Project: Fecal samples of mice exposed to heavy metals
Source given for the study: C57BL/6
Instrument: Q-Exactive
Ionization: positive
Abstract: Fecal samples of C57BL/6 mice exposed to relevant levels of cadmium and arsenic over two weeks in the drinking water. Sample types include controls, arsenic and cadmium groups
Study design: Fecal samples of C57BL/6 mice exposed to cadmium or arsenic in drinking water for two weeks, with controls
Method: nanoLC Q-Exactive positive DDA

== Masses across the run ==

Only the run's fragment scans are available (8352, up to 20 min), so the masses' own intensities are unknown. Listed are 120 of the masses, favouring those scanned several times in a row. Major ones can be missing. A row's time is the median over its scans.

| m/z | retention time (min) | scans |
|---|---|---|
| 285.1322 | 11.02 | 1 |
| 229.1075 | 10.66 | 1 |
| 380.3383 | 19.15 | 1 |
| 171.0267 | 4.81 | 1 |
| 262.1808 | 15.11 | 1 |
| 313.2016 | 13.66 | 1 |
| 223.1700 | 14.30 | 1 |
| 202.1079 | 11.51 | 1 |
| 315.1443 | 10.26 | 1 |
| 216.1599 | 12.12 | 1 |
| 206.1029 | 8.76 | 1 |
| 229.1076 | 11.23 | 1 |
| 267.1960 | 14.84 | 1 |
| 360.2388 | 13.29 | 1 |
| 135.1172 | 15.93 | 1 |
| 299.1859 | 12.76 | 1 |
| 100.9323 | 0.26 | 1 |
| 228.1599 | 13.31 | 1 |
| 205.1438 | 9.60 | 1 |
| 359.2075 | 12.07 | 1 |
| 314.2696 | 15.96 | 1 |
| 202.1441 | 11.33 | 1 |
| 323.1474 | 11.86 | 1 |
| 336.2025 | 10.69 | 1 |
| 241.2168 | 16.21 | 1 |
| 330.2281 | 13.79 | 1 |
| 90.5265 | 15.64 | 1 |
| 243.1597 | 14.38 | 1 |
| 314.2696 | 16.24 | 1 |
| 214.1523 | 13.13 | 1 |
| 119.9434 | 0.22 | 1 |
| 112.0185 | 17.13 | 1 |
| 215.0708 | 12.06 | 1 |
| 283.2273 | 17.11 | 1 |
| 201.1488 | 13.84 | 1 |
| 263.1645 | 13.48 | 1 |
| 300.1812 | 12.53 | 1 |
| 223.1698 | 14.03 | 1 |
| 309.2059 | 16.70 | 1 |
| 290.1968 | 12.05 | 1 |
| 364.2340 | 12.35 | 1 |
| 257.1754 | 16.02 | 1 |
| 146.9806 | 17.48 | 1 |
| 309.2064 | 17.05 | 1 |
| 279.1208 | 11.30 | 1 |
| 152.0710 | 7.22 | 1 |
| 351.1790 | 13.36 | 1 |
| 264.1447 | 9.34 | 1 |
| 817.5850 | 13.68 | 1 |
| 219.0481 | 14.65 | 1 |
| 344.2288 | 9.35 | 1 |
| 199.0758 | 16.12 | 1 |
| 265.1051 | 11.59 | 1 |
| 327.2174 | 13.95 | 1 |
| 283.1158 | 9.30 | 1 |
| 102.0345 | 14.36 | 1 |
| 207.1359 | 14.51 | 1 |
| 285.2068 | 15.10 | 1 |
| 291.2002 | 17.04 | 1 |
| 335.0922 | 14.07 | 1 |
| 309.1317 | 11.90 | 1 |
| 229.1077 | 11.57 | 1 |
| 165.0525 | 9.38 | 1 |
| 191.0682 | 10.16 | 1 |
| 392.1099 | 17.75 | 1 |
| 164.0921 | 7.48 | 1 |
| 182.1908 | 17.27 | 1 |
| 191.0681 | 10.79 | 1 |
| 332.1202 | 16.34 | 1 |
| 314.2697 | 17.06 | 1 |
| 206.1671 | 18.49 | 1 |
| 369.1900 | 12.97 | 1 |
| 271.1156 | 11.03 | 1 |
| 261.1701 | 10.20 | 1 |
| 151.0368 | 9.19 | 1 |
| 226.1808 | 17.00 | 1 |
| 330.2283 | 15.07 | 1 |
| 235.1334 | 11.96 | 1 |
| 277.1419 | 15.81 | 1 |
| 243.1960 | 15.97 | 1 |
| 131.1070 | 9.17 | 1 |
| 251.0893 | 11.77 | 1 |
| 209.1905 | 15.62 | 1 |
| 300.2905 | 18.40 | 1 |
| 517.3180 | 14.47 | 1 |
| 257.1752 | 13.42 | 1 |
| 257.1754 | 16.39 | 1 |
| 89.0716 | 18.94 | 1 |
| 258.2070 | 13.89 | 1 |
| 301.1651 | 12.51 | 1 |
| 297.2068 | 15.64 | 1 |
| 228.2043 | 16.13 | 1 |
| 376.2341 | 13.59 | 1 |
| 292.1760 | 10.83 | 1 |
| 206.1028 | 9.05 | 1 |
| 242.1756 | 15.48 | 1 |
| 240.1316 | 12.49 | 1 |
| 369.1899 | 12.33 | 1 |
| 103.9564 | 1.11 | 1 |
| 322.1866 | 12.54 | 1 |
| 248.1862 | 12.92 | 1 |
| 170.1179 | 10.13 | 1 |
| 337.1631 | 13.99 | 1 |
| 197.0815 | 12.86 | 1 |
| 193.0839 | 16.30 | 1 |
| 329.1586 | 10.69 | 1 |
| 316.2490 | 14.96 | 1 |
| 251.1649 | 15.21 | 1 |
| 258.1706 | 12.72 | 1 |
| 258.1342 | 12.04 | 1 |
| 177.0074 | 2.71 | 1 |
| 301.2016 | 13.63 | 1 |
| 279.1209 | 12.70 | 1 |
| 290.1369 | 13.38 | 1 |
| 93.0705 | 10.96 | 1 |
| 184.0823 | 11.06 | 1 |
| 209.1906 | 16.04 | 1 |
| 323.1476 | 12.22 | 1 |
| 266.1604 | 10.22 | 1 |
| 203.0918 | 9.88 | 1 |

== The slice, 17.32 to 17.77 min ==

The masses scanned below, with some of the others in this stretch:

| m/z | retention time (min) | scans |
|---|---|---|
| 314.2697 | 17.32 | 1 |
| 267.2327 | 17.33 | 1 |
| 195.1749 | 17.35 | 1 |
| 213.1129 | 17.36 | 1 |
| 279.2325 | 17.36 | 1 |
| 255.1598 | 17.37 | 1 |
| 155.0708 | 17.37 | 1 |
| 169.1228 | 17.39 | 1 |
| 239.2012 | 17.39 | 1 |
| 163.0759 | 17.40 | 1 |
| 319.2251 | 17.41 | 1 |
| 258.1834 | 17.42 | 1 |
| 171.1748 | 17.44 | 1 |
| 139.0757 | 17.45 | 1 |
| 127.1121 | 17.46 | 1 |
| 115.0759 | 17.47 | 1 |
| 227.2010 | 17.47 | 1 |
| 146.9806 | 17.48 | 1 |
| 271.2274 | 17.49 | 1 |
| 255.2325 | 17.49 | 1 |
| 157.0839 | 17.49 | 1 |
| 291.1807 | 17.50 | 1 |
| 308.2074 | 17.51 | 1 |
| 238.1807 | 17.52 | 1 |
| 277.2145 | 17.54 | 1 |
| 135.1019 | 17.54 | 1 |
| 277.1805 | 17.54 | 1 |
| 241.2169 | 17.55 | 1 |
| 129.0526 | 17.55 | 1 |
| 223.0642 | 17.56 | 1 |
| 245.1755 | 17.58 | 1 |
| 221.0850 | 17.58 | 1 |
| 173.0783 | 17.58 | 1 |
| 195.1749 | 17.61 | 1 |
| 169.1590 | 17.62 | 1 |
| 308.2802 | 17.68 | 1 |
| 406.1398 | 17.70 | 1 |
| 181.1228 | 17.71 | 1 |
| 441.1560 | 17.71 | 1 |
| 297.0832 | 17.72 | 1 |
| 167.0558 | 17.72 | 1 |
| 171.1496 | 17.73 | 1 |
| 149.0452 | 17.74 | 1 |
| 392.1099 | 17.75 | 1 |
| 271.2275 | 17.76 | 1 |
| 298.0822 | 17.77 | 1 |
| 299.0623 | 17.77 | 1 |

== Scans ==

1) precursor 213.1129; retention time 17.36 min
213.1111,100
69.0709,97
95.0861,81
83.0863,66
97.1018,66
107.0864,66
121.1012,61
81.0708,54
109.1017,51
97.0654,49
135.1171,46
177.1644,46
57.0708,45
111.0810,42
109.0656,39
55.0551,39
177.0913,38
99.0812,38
Composition C11H17O4+; not identified further.
Peak formulas, by exact mass: 55.0551 = C4H7+ | 57.0708 = C4H9+ | 69.0709 = C5H9+ | 81.0708 = C6H9+ | 83.0863 = C6H11+ | 95.0861 = C7H11+ | 97.0654 = C6H9O+ | 97.1018 = C7H13+ | 99.0812 = C6H11O+ | 107.0864 = C8H11+ | 109.0656 = C7H9O+ | 109.1017 = C8H13+ | 111.0810 = C7H11O+ | 121.1012 = C9H13+ | 135.1171 = C10H15+ | 177.0913 = C11H13O2+ | 213.1111 = C11H17O4+ precursor

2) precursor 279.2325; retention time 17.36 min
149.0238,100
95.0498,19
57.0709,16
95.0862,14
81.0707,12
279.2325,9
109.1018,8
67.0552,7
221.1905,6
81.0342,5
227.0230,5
Composition C18H31O2+; not identified further. Some main peaks are unassigned, so the spectrum may be mixed.

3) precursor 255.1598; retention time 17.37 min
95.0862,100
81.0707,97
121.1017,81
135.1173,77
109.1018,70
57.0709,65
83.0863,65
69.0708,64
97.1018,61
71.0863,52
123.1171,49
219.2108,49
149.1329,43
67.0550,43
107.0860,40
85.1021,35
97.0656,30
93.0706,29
C14H23O4+; most likely C14H22O4 as [M+H]+. No structure assigned.
Peak formulas, by exact mass: 57.0709 = C4H9+ | 67.0550 = C5H7+ | 69.0708 = C5H9+ | 71.0863 = C5H11+ | 81.0707 = C6H9+ | 83.0863 = C6H11+ | 85.1021 = C6H13+ | 93.0706 = C7H9+ | 95.0862 = C7H11+ | 97.0656 = C6H9O+ | 97.1018 = C7H13+ | 107.0860 = C8H11+ | 109.1018 = C8H13+ | 121.1017 = C9H13+ | 123.1171 = C9H15+ | 135.1173 = C10H15+ | 149.1329 = C11H17+

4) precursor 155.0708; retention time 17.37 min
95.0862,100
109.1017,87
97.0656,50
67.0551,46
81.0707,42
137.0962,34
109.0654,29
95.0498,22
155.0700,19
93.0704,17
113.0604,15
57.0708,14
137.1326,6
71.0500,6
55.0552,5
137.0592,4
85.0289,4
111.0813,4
Composition C8H11O3+; not identified further. May be an in-source fragment.
Peak formulas, by exact mass: 55.0552 = C4H7+ | 57.0708 = C4H9+ | 67.0551 = C5H7+ | 71.0500 = C4H7O+ | 81.0707 = C6H9+ | 85.0289 = C4H5O2+ | 93.0704 = C7H9+ | 95.0498 = C6H7O+ | 97.0656 = C6H9O+ | 109.0654 = C7H9O+ | 111.0813 = C7H11O+ | 113.0604 = C6H9O2+ | 155.0700 = C8H11O3+ precursor

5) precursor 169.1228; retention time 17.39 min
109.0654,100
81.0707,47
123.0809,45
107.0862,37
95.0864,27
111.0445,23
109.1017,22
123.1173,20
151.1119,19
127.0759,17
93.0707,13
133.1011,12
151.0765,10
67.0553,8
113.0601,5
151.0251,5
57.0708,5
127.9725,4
Composition C10H17O2+; not identified further.
Peak formulas, by exact mass: 57.0708 = C4H9+ | 67.0553 = C5H7+ | 81.0707 = C6H9+ | 93.0707 = C7H9+ | 95.0864 = C7H11+ | 107.0862 = C8H11+ | 109.0654 = C7H9O+ | 109.1017 = C8H13+ | 111.0445 = C6H7O2+ | 113.0601 = C6H9O2+ | 123.1173 = C9H15+ | 127.0759 = C7H11O2+ | 133.1011 = C10H13+ | 151.1119 = C10H15O+

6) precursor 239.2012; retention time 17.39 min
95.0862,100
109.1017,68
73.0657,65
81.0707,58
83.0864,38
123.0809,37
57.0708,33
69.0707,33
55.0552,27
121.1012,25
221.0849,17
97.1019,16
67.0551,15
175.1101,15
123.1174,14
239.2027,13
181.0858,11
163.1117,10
C15H27O2+; most likely C15H26O2 as [M+H]+. No structure assigned.
Peak formulas, by exact mass: 55.0552 = C4H7+ | 57.0708 = C4H9+ | 67.0551 = C5H7+ | 69.0707 = C5H9+ | 73.0657 = C4H9O+ | 81.0707 = C6H9+ | 83.0864 = C6H11+ | 95.0862 = C7H11+ | 97.1019 = C7H13+ | 109.1017 = C8H13+ | 121.1012 = C9H13+ | 123.1174 = C9H15+ | 239.2027 = C15H27O2+ precursor

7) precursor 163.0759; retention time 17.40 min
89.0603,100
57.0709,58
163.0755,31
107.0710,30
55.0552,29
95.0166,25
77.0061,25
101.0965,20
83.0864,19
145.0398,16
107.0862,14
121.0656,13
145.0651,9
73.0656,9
Composition C10H11O2+; not identified further.

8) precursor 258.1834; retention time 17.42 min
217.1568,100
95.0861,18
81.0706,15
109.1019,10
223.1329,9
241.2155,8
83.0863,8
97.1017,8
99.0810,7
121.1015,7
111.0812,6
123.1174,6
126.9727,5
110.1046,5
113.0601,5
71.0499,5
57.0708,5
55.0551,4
By mass alone: 123.1174 C9H15+, 121.1015 C9H13+, 111.0812 C7H11O+, 109.1019 C8H13+, 99.0810 C6H11O+, 97.1017 C7H13+, 95.0861 C7H11+, 83.0863 C6H11+, 81.0706 C6H9+. Formula: undetermined. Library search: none.

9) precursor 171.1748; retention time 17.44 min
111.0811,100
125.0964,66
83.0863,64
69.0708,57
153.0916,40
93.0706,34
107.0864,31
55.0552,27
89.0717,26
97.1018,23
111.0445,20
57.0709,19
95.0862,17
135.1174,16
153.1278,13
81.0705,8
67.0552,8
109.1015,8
C11H23O+; most likely C11H22O as [M+H]+. No structure assigned. Some main peaks are unassigned, so the spectrum may be mixed.

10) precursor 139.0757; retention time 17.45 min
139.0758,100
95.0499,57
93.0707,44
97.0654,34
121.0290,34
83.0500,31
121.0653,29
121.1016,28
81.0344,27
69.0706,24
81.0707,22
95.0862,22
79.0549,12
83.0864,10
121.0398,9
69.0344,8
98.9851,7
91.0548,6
Composition C8H11O2+; not identified further.
Peak formulas, by exact mass: 69.0344 = C4H5O+ | 69.0706 = C5H9+ | 79.0549 = C6H7+ | 81.0344 = C5H5O+ | 81.0707 = C6H9+ | 83.0500 = C5H7O+ | 83.0864 = C6H11+ | 91.0548 = C7H7+ | 93.0707 = C7H9+ | 95.0499 = C6H7O+ | 95.0862 = C7H11+ | 97.0654 = C6H9O+ | 121.0653 = C8H9O+ | 139.0758 = C8H11O2+ precursor

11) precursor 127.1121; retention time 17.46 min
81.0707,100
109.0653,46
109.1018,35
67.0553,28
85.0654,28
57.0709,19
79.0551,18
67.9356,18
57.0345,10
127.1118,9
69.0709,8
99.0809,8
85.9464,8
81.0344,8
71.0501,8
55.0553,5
C8H15O+; most likely C8H14O as [M+H]+. No structure assigned.
Peak formulas, by exact mass: 55.0553 = C4H7+ | 57.0345 = C3H5O+ | 57.0709 = C4H9+ | 67.0553 = C5H7+ | 69.0709 = C5H9+ | 71.0501 = C4H7O+ | 79.0551 = C6H7+ | 81.0707 = C6H9+ | 85.0654 = C5H9O+ | 99.0809 = C6H11O+ | 109.1018 = C8H13+ | 127.1118 = C8H15O+ precursor

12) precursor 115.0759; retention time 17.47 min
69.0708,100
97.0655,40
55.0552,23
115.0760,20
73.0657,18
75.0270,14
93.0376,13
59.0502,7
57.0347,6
C6H11O2+; most likely C6H10O2 as [M+H]+. No structure assigned. Likely class: Lactones.
Peak formulas, by exact mass: 55.0552 = C4H7+ | 57.0347 = C3H5O+ | 59.0502 = C3H7O+ | 69.0708 = C5H9+ | 73.0657 = C4H9O+ | 97.0655 = C6H9O+ | 115.0760 = C6H11O2+ precursor

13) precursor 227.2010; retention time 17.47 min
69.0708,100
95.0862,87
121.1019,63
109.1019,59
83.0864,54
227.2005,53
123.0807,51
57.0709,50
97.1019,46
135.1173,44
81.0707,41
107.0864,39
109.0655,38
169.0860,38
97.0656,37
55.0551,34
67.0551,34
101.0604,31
Tentative: FA 14:1 (C14H26O2, [M+H]+).
Peak formulas, by exact mass: 55.0551 = C4H7+ | 57.0709 = C4H9+ | 67.0551 = C5H7+ | 69.0708 = C5H9+ | 81.0707 = C6H9+ | 83.0864 = C6H11+ | 95.0862 = C7H11+ | 97.0656 = C6H9O+ | 97.1019 = C7H13+ | 101.0604 = C5H9O2+ | 107.0864 = C8H11+ | 109.1019 = C8H13+ | 121.1019 = C9H13+ | 227.2005 = C14H27O2+ precursor

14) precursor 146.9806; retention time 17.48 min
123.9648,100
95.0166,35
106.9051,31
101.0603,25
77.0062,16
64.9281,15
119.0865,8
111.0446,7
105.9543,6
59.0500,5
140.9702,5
Likely inorganic or metal-containing ion. A better scan would help confirm this.

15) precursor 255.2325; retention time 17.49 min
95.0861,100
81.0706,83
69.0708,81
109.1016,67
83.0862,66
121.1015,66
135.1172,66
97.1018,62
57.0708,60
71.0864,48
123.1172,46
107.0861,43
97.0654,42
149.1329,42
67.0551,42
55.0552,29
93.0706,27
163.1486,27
Composition C16H31O2+; not identified further.
Peak formulas, by exact mass: 55.0552 = C4H7+ | 57.0708 = C4H9+ | 67.0551 = C5H7+ | 69.0708 = C5H9+ | 71.0864 = C5H11+ | 81.0706 = C6H9+ | 83.0862 = C6H11+ | 93.0706 = C7H9+ | 95.0861 = C7H11+ | 97.0654 = C6H9O+ | 97.1018 = C7H13+ | 107.0861 = C8H11+ | 109.1016 = C8H13+ | 121.1015 = C9H13+ | 123.1172 = C9H15+ | 135.1172 = C10H15+

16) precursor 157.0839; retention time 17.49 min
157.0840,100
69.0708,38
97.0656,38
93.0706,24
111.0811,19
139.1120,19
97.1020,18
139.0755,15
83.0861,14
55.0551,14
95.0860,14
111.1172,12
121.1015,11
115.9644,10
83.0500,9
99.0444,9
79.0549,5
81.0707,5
Tentative composition C6H14NaO3+. A better scan would help confirm this.

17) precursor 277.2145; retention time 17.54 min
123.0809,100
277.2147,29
Tentative composition C16H30NaO2+.

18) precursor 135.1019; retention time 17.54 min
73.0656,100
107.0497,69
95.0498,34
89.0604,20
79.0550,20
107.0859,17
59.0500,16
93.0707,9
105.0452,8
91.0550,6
[M+H]+ of C6H14O3, probably 2-(2-Ethoxyethoxy)ethanol, CCOCCOCCO.

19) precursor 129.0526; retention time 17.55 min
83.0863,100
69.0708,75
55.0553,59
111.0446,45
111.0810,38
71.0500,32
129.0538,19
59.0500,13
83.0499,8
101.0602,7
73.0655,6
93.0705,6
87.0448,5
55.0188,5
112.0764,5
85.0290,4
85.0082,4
Composition C4H10NaO3+; not identified further. This ion alone may not settle the call. Some main peaks are unassigned, so the spectrum may be mixed.

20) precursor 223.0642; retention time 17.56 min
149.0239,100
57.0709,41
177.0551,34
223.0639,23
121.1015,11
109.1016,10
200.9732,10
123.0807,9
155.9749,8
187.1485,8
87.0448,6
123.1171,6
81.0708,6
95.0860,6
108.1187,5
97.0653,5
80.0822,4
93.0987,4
By mass alone: 95.0860 C7H11+, 87.0448 C4H7O2+, 81.0708 C6H9+, 57.0709 C4H9+. Formula: undetermined. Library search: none.

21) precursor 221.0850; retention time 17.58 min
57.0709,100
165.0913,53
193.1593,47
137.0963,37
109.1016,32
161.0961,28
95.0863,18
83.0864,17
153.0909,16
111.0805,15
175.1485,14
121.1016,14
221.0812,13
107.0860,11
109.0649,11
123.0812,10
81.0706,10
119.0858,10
By mass alone: 119.0858 C9H11+, 109.1016 C8H13+, 107.0860 C8H11+, 95.0863 C7H11+, 83.0864 C6H11+, 81.0706 C6H9+, 57.0709 C4H9+. Formula: undetermined. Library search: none.

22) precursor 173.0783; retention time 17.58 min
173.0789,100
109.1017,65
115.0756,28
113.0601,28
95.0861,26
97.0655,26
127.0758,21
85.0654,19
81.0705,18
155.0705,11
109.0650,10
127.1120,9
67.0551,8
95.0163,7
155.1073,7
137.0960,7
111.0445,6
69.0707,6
Formula: undetermined. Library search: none.

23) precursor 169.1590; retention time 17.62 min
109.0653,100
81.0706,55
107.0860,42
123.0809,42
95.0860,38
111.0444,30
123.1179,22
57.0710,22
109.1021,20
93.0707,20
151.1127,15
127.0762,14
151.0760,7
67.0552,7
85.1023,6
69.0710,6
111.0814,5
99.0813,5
C11H21O+; most likely C11H20O as [M+H]+. No structure assigned.

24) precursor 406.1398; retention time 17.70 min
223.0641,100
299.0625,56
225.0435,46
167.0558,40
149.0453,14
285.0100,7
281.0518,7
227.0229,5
Likely siloxane background ion.

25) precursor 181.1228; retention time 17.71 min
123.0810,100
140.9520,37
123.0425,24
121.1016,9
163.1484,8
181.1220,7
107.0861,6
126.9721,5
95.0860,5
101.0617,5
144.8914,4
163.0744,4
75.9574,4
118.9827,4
Composition C11H17O2+; not identified further. A better scan would help confirm this.
Peak formulas, by exact mass: 95.0860 = C7H11+ | 107.0861 = C8H11+ | 121.1016 = C9H13+ | 181.1220 = C11H17O2+ precursor

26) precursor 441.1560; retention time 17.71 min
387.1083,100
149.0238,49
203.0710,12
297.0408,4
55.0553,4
Tentatively pharacine, O=C1OCCCCOC(=O)c2ccc(cc2)C(=O)OCCCCOC(=O)c2ccc1cc2 or a related isomer (C24H24O8, [M+H]+).
Possible structures for C24H24O8 [M+H]+ (probability): pharacine, O=C1OCCCCOC(=O)c2ccc(cc2)C(=O)OCCCCOC(=O)c2ccc1cc2 (0.40) | O=C1OCCCCOC(=O)c2cccc(c2)C(=O)OCCCCOC(=O)c2cccc1c2 (in silico) (0.03) | none of these (0.57)
Peak formulas, by exact mass: 55.0553 = C4H7+ | 149.0238 = C8H5O3+ | 203.0710 = C12H11O3+ | 297.0408 = C16H9O6+ | 387.1083 = C20H19O8+

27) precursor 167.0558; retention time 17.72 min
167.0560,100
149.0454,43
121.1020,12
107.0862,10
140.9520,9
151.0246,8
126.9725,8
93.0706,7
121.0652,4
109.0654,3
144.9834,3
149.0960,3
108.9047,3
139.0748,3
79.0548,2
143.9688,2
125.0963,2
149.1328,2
Tentative composition C5H11O6+. A better scan would help confirm this.
Peak formulas, by exact mass: 149.0454 = C5H9O5+ | 151.0246 = C4H7O6+ | 167.0560 = C5H11O6+ precursor

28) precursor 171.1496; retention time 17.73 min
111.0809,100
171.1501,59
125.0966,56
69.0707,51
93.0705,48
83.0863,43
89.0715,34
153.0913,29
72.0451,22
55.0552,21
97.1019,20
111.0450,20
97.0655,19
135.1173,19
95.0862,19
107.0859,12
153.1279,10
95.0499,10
Tentative composition C9H19N2O+. This spectrum alone may not be enough to confirm it.
Possible structures for C9H18N2O [M+H]+ (probability): 3-Cyclohexyl-1,1-dimethylurea, CN(C)C(=O)NC1CCCCC1 (0.14) | none of these (0.86)
Peak formulas, by exact mass: 55.0552 = C4H7+ | 69.0707 = C5H9+ | 72.0451 = C3H6NO+ | 83.0863 = C6H11+ | 89.0715 = C3H9N2O+ | 93.0705 = C7H9+ | 95.0862 = C7H11+ | 97.0655 = C6H9O+ | 97.1019 = C7H13+ | 107.0859 = C8H11+ | 111.0809 = C7H11O+ | 125.0966 = C8H13O+ | 171.1501 = C9H19N2O+ precursor

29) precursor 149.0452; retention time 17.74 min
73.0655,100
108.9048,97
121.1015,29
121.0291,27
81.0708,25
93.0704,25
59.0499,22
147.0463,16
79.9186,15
By mass alone: 73.0655 C4H9O+, 59.0499 C3H7O+. Formula: undetermined. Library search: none.

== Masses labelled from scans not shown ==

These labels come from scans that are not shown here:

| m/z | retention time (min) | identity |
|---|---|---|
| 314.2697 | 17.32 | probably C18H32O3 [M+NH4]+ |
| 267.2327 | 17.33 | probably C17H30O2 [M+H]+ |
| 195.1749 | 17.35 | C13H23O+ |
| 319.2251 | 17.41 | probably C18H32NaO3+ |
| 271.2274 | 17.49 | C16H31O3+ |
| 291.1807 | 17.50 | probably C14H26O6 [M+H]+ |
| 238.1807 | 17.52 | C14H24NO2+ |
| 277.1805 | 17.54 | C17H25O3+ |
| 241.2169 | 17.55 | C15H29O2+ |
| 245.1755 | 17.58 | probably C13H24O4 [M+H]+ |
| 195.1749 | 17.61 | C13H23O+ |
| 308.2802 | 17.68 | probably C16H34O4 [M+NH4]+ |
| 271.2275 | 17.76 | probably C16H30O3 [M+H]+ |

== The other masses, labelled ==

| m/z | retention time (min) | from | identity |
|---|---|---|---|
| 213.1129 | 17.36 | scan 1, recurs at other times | C11H17O4+ (perhaps background, or a peak's tail) |
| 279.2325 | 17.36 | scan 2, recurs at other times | probably C18H31O2+ (the spectrum may be mixed) (perhaps background, or a peak's tail) |
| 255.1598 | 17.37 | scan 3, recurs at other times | probably C14H22O4 [M+H]+ (perhaps background, or a peak's tail) |
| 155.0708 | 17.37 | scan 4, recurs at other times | C8H11O3+ (perhaps background, or a peak's tail) |
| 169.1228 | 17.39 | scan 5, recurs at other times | C10H17O2+ (perhaps background, or a peak's tail) |
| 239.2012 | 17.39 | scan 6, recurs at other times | probably C15H26O2 [M+H]+ (perhaps background, or a peak's tail) |
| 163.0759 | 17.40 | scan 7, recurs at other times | probably C10H11O2+ (perhaps background, or a peak's tail) |
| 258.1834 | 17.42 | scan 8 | unknown |
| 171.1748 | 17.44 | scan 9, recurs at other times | probably C11H22O [M+H]+ (the spectrum may be mixed) (perhaps background, or a peak's tail) |
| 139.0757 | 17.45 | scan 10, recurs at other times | C8H11O2+ (perhaps background, or a peak's tail) |
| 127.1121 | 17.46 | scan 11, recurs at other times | probably C8H14O [M+H]+ (perhaps background, or a peak's tail) |
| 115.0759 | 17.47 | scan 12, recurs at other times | probably C6H10O2 [M+H]+ (perhaps background, or a peak's tail) |
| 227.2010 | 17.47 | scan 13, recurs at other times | tentatively FA 14:1 or an isomer, C14H26O2 [M+H]+ (perhaps background, or a peak's tail) |
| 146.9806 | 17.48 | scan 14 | probably an inorganic or metal-containing ion |
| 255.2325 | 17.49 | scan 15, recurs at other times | C16H31O2+ (perhaps background, or a peak's tail) |
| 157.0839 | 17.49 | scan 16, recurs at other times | tentatively C6H14NaO3+ (perhaps background, or a peak's tail) |
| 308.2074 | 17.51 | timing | probably [M+NH4]+ of the molecule that gives 291.1807 (C14H26O6) |
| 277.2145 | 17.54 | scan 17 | tentatively C16H30NaO2+ |
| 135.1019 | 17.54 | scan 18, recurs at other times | likely 2-(2-Ethoxyethoxy)ethanol, C6H14O3 [M+H]+, usually a lab contaminant (perhaps background, or a peak's tail) |
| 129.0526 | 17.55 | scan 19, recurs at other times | probably C4H10NaO3+ (the spectrum may be mixed) (perhaps background, or a peak's tail) |
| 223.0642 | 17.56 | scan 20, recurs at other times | unknown (perhaps background, or a peak's tail) |
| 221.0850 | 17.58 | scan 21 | unknown |
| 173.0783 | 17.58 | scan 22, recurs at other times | unknown (perhaps background, or a peak's tail) |
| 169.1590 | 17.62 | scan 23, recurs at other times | probably C11H20O [M+H]+ (perhaps background, or a peak's tail) |
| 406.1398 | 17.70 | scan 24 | probably a siloxane background ion |
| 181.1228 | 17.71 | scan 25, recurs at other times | probably C11H17O2+ (perhaps background, or a peak's tail) |
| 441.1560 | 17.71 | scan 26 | tentatively pharacine or an isomer, C24H24O8 [M+H]+, usually a lab contaminant |
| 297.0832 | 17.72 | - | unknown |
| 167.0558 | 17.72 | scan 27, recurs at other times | tentatively C5H11O6+ (perhaps background, or a peak's tail) |
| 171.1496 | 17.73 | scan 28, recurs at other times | tentatively C9H19N2O+ (perhaps background, or a peak's tail) |
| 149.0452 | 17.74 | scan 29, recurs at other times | unknown (perhaps background, or a peak's tail) |
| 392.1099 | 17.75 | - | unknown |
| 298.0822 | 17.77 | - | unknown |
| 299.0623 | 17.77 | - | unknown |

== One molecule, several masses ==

- At 17.50 min, 2 masses probably come from one molecule, C14H26O6: 291.1807 [M+H]+ and 308.2074 [M+NH4]+.